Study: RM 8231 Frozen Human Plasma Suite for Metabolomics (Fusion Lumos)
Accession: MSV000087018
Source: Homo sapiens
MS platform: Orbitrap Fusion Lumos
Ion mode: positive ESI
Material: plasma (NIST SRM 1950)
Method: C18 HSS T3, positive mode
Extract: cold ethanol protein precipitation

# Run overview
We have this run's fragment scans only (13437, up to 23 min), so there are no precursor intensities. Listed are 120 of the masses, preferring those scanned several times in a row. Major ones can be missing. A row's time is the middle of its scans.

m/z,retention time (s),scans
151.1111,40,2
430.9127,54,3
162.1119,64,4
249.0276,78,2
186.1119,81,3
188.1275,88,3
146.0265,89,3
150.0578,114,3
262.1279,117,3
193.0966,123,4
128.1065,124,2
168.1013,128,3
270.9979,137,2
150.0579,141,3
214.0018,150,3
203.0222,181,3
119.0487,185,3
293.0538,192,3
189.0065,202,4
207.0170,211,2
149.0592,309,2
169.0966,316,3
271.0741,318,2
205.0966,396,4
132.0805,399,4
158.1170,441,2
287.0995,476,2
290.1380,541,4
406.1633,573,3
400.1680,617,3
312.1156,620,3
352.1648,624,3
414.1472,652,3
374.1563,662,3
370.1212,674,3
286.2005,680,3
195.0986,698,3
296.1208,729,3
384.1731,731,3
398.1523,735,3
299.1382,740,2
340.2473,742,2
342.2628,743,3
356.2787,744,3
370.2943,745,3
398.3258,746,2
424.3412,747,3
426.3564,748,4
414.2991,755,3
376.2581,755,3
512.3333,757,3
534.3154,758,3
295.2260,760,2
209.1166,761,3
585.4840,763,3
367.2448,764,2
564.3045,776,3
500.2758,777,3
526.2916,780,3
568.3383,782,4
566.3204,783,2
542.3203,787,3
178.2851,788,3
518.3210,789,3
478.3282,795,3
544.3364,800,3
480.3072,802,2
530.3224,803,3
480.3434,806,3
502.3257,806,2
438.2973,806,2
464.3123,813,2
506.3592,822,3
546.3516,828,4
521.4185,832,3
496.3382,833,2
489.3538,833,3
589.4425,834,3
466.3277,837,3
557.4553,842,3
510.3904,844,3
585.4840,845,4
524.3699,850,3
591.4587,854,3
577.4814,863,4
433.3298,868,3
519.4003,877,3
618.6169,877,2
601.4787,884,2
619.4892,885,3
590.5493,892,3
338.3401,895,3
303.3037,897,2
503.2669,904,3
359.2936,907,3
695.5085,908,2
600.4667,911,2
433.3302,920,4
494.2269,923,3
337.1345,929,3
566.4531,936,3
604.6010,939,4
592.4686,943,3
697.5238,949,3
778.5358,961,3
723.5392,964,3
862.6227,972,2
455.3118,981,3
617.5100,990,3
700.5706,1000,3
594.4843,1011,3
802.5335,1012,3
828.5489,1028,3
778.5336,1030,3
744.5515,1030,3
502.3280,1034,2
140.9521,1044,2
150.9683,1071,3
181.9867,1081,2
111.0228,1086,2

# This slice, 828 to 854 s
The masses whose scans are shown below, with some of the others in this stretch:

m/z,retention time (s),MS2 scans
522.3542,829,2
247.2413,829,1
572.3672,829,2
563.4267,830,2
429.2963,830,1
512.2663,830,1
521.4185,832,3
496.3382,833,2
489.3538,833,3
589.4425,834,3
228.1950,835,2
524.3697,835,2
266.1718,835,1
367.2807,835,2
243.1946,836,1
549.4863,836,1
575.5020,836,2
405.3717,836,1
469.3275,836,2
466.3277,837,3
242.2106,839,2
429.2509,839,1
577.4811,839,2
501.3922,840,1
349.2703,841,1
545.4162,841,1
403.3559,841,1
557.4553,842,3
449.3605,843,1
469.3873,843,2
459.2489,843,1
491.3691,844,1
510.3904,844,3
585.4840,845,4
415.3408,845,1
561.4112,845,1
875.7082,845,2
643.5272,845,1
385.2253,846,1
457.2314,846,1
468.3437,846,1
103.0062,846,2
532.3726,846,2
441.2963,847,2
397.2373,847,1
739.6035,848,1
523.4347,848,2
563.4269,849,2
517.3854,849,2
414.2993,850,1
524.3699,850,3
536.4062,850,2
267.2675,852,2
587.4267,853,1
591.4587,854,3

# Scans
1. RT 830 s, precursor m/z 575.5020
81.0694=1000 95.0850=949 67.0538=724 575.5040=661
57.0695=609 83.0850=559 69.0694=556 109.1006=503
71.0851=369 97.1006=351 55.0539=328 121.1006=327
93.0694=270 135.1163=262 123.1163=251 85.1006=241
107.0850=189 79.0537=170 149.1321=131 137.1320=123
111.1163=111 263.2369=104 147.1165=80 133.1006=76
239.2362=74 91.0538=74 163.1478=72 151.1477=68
Assigned ions: 95.0850 C7H11+, 81.0694 C6H9+, 67.0538 C5H7+, 57.0695 C4H9+. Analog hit: DG 34:1 | [M+H-H2O]+ | delta -2.0157 | -H2. Ion formula C37H67O4+. The formula is firmer than the structure.

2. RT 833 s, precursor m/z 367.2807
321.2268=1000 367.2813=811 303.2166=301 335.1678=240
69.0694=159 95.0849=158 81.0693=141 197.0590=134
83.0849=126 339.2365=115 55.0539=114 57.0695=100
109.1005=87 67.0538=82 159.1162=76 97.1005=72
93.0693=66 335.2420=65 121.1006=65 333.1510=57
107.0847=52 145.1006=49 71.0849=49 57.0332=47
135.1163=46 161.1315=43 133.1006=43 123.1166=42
By mass alone: 95.0849 C7H11+, 83.0849 C6H11+, 81.0693 C6H9+, 69.0694 C5H9+, 55.0539 C4H7+. No confident formula. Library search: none.

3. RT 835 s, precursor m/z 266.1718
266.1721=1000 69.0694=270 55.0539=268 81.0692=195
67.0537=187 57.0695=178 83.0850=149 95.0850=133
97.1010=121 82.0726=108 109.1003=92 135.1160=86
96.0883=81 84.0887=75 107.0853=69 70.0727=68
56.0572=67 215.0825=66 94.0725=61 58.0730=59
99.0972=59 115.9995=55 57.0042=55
Composition C13H25NNaO3+; not identified further. Another ion of the same compound would help confirm this.

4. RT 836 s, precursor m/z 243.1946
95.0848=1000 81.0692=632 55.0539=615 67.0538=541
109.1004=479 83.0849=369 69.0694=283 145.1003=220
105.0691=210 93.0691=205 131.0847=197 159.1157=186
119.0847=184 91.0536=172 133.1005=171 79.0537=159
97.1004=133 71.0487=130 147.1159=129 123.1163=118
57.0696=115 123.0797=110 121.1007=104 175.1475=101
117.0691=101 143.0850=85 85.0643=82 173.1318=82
Assigned product ions: 95.0848 C7H11+, 81.0692 C6H9+, 67.0538 C5H7+, 55.0539 C4H7+. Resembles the [M+H-H2O]+ spectrum of FA 18:1;O2 (m/z 297.2424); the precursor differs by -C4H6. That gives C14H27O3+. The scaffold is a hypothesis.

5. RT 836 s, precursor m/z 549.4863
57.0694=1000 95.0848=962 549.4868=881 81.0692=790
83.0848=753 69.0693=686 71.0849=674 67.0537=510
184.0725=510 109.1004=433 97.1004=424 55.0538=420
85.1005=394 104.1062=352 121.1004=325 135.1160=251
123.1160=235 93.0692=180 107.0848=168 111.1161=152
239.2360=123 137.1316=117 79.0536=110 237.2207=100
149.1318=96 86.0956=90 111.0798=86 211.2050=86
By mass alone: 95.0848 C7H11+, 83.0848 C6H11+, 81.0692 C6H9+, 69.0693 C5H9+, 57.0694 C4H9+. No confident formula. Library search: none.

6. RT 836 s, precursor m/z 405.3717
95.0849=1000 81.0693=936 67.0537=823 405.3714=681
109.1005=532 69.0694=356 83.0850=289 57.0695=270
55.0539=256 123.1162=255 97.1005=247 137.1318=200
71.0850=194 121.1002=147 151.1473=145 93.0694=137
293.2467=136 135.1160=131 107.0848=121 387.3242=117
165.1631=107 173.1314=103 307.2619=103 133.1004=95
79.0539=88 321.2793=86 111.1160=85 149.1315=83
Peaks explained: 109.1005 C8H13+, 95.0849 C7H11+, 83.0850 C6H11+, 81.0693 C6H9+, 69.0694 C5H9+, 67.0537 C5H7+. Composition C27H49O2+; not identified further. Likely class: Fatty Acyls.

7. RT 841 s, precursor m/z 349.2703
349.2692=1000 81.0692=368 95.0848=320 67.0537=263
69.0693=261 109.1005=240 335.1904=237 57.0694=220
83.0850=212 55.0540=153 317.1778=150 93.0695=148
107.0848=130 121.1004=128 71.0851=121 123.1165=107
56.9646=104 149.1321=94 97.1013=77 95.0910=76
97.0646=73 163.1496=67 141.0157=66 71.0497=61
Composition C20H38NaO3+; not identified further. Another ion of the same compound would help confirm this.

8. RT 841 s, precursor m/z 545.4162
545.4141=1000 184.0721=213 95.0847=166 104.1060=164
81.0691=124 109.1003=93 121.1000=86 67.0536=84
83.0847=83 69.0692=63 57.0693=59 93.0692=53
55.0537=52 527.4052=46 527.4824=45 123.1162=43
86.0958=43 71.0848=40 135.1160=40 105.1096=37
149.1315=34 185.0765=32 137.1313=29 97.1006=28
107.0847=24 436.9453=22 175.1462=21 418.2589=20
By mass alone: 121.1000 C9H13+, 109.1003 C8H13+, 104.1060 C5H14NO+, 95.0847 C7H11+, 81.0691 C6H9+. No confident formula. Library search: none.

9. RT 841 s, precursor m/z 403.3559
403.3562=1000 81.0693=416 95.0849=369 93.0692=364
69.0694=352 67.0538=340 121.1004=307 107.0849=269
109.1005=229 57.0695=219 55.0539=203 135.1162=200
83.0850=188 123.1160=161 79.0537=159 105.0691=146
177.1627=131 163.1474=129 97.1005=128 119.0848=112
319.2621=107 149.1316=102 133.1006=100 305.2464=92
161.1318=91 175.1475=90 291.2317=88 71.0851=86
Assigned ions: 95.0849 C7H11+, 93.0692 C7H9+, 81.0693 C6H9+. Composition C27H47O2+; not identified further.

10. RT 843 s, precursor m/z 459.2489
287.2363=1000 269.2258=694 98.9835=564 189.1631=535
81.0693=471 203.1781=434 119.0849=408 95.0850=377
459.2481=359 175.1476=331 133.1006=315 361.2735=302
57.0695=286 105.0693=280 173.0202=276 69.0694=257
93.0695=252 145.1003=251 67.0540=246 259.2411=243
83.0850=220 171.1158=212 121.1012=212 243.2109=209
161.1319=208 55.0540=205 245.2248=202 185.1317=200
Fragments: 203.1781 C15H23+, 189.1631 C14H21+, 98.9835 H4O4P+, 81.0693 C6H9+. Composition C23H40O7P+; not identified further. Likely class: Glycerophospholipids.

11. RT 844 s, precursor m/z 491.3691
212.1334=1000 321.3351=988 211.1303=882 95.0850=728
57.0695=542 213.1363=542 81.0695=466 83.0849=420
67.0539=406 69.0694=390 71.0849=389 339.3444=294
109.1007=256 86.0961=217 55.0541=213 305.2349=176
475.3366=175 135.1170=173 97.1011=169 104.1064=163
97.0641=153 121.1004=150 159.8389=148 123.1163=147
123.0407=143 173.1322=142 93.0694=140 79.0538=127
By mass alone: 95.0850 C7H11+, 83.0849 C6H11+, 81.0695 C6H9+, 67.0539 C5H7+, 57.0695 C4H9+. No confident formula. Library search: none.

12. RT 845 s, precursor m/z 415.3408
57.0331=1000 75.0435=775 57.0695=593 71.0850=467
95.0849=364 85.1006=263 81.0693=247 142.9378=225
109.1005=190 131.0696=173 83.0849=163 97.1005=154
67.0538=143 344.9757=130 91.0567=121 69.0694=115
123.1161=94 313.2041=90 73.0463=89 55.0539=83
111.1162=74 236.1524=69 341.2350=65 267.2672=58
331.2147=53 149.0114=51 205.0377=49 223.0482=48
Assigned product ions: 75.0435 C3H7O2+, 57.0695 C4H9+, 57.0331 C3H5O+. Likely formula C24H46O5 ([M+H]+, ion C24H47O5+). Likely class: Glycerolipids.
Candidates for C24H48O6 [M+H-H2O]+, with the chance of each:
  3-(2,3-Dihydroxypropoxy)-2-hydroxypropyl stearate, CCCCCCCCCCCCCCCCCC(=O)OCC(O)COCC(O)CO, p=0.11
  [2-(2,3-dihydroxypropoxy)-3-hydroxypropyl] octadecanoate, CCCCCCCCCCCCCCCCCC(=O)OCC(CO)OCC(O)CO, p=0.03
  something else, p=0.86

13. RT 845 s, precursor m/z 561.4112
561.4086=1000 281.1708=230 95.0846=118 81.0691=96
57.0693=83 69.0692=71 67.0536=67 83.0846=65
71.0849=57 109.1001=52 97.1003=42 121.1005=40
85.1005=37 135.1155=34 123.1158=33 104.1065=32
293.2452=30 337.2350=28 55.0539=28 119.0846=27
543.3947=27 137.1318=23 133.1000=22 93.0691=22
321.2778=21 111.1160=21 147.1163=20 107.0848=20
By mass alone: 95.0846 C7H11+, 81.0691 C6H9+, 69.0692 C5H9+, 67.0536 C5H7+, 57.0693 C4H9+. No confident formula. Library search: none.

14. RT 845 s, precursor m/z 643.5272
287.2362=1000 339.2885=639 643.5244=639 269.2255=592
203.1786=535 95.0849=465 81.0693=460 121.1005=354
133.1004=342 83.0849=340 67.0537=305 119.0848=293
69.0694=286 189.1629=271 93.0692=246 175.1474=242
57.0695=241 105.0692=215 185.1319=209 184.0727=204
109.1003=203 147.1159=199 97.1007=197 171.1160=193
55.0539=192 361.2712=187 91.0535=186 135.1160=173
Peaks explained: 269.2255 C20H29+, 203.1786 C15H23+. Composition C41H71O5+; not identified further. Likely class: Glycerolipids.

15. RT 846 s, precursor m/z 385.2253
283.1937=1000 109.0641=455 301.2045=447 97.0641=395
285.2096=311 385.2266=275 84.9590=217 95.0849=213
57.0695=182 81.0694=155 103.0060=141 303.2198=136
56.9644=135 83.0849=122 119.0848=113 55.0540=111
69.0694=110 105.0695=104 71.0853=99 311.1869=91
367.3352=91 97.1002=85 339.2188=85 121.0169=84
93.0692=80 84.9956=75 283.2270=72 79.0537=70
By mass alone: 109.0641 C7H9O+, 97.0641 C6H9O+, 95.0849 C7H11+, 81.0694 C6H9+, 57.0695 C4H9+. Ranked ion formulas (unconfirmed): C18H33N4O3S+, score 0.12. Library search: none.

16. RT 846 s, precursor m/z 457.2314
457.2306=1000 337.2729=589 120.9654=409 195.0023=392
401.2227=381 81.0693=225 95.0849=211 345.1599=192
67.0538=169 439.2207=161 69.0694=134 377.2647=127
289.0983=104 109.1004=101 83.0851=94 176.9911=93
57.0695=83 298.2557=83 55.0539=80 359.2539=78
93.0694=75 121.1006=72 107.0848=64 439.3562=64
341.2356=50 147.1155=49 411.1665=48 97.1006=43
Losses from the precursor: HPO3 to 377.2647, H3PO4 to 359.2539. Assigned ions: 439.2207 C21H37NaO6P+, 195.0023 C3H9NaO6P+, 95.0849 C7H11+, 81.0693 C6H9+, 69.0694 C5H9+, 67.0538 C5H7+. Composition C21H39NaO7P+; not identified further. Likely class: Glycerophospholipids.

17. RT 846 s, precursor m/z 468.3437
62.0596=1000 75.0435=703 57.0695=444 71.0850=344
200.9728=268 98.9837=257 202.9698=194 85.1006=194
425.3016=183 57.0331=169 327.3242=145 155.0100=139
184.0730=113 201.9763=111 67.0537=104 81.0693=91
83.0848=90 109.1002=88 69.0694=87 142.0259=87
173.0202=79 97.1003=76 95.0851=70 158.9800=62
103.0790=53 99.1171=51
Fragments: 75.0435 C3H7O2+, 62.0596 C2H8NO+, 57.0695 C4H9+. Composition C23H51NO6P+; not identified further. Likely class: Glycerophospholipids.

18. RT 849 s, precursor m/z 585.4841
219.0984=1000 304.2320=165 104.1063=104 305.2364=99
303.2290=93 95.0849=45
Likely formula C36H66O4 ([M+Na]+, ion C36H66NaO4+). Likely class: Fatty Acyls. This scan alone may not settle the call.
Candidates for C36H66O4 [M+Na]+, with the chance of each:
  FAHFA 36:2, CCCCCCCCC=CCCCCCCCC(=O)OC(C=CCCCCCCCC)CCCCCCC(=O)O, p=0.08
  12-[(9Z,12Z)-octadeca-9,12-dienoyl]oxyoctadecanoic acid, CCCCCC=CCC=CCCCCCCCC(=O)OC(CCCCCC)CCCCCCCCCCC(=O)O, p=0.08
  10-[(9Z,12Z)-octadeca-9,12-dienoyl]oxyoctadecanoic acid, CCCCCC=CCC=CCCCCCCCC(=O)OC(CCCCCCCC)CCCCCCCCC(=O)O, p=0.05
  [(Z)-octadec-9-enoyl] (Z)-octadec-9-eneperoxoate, CCCCCCCCC=CCCCCCCCC(=O)OOC(=O)CCCCCCCC=CCCCCCCCC, p=0.04
  11-[(9Z,12Z)-octadeca-9,12-dienoyl]oxyoctadecanoic acid, CCCCCC=CCC=CCCCCCCCC(=O)OC(CCCCCCC)CCCCCCCCCC(=O)O, p=0.03
  something else, p=0.72

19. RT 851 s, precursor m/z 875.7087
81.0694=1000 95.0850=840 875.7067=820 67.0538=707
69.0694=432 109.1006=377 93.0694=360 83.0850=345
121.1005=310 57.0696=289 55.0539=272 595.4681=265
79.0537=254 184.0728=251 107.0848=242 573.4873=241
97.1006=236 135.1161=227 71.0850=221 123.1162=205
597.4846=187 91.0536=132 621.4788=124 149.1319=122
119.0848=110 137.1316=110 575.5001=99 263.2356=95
Assigned ions: 95.0850 C7H11+, 81.0694 C6H9+, 67.0538 C5H7+. Tentative composition C55H96NaO6+.

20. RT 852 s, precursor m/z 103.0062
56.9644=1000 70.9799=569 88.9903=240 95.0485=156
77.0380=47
Likely calcium adduct ion: CaC2H7O2+.

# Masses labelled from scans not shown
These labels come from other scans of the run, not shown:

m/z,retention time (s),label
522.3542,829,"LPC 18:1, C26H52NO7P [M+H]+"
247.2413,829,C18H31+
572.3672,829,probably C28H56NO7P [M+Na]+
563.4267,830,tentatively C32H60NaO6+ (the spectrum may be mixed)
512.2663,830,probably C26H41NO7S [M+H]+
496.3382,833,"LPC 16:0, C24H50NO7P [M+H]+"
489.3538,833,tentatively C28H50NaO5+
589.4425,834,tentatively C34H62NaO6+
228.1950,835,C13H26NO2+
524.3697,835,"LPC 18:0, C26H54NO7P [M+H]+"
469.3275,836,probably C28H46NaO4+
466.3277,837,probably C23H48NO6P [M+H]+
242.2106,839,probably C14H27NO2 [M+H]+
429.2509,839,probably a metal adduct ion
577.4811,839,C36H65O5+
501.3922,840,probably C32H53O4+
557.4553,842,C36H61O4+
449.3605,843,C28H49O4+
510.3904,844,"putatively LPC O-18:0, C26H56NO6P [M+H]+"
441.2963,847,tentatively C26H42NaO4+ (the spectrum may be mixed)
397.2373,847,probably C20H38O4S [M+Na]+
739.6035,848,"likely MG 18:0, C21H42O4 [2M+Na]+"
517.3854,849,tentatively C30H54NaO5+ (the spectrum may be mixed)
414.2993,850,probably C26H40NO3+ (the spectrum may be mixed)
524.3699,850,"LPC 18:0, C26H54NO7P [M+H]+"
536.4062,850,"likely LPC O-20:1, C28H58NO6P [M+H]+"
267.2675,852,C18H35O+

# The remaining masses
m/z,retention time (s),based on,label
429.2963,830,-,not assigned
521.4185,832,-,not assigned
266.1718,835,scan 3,probably C13H25NNaO3+
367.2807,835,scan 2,not assigned
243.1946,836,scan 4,C14H27O3+
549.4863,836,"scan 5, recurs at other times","not assigned (perhaps background, or a peak's tail)"
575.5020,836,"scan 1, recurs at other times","C37H67O4+ (perhaps background, or a peak's tail)"
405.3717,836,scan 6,C27H49O2+
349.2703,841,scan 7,probably C20H38NaO3+
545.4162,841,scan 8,not assigned
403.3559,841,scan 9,C27H47O2+
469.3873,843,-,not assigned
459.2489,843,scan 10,C23H40O7P+
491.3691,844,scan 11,not assigned
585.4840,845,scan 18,probably C36H66O4 [M+Na]+
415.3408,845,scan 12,probably C24H46O5 [M+H]+
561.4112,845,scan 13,not assigned
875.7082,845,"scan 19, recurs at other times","tentatively C55H96NaO6+ (perhaps background, or a peak's tail)"
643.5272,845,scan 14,C41H71O5+
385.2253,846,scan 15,not assigned
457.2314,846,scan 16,C21H39NaO7P+
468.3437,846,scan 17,C23H51NO6P+
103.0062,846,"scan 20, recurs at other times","probably a calcium adduct ion (perhaps background, or a peak's tail)"
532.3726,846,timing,probably [M+Na]+ of the molecule that gives 510.3904 (putatively LPC O-18:0)
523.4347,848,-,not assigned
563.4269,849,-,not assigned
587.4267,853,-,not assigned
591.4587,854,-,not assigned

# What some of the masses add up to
- At 844 s, 2 masses probably come from one molecule, putatively LPC O-18:0 (C26H56NO6P): 510.3904 [M+H]+ and 532.3726 [M+Na]+.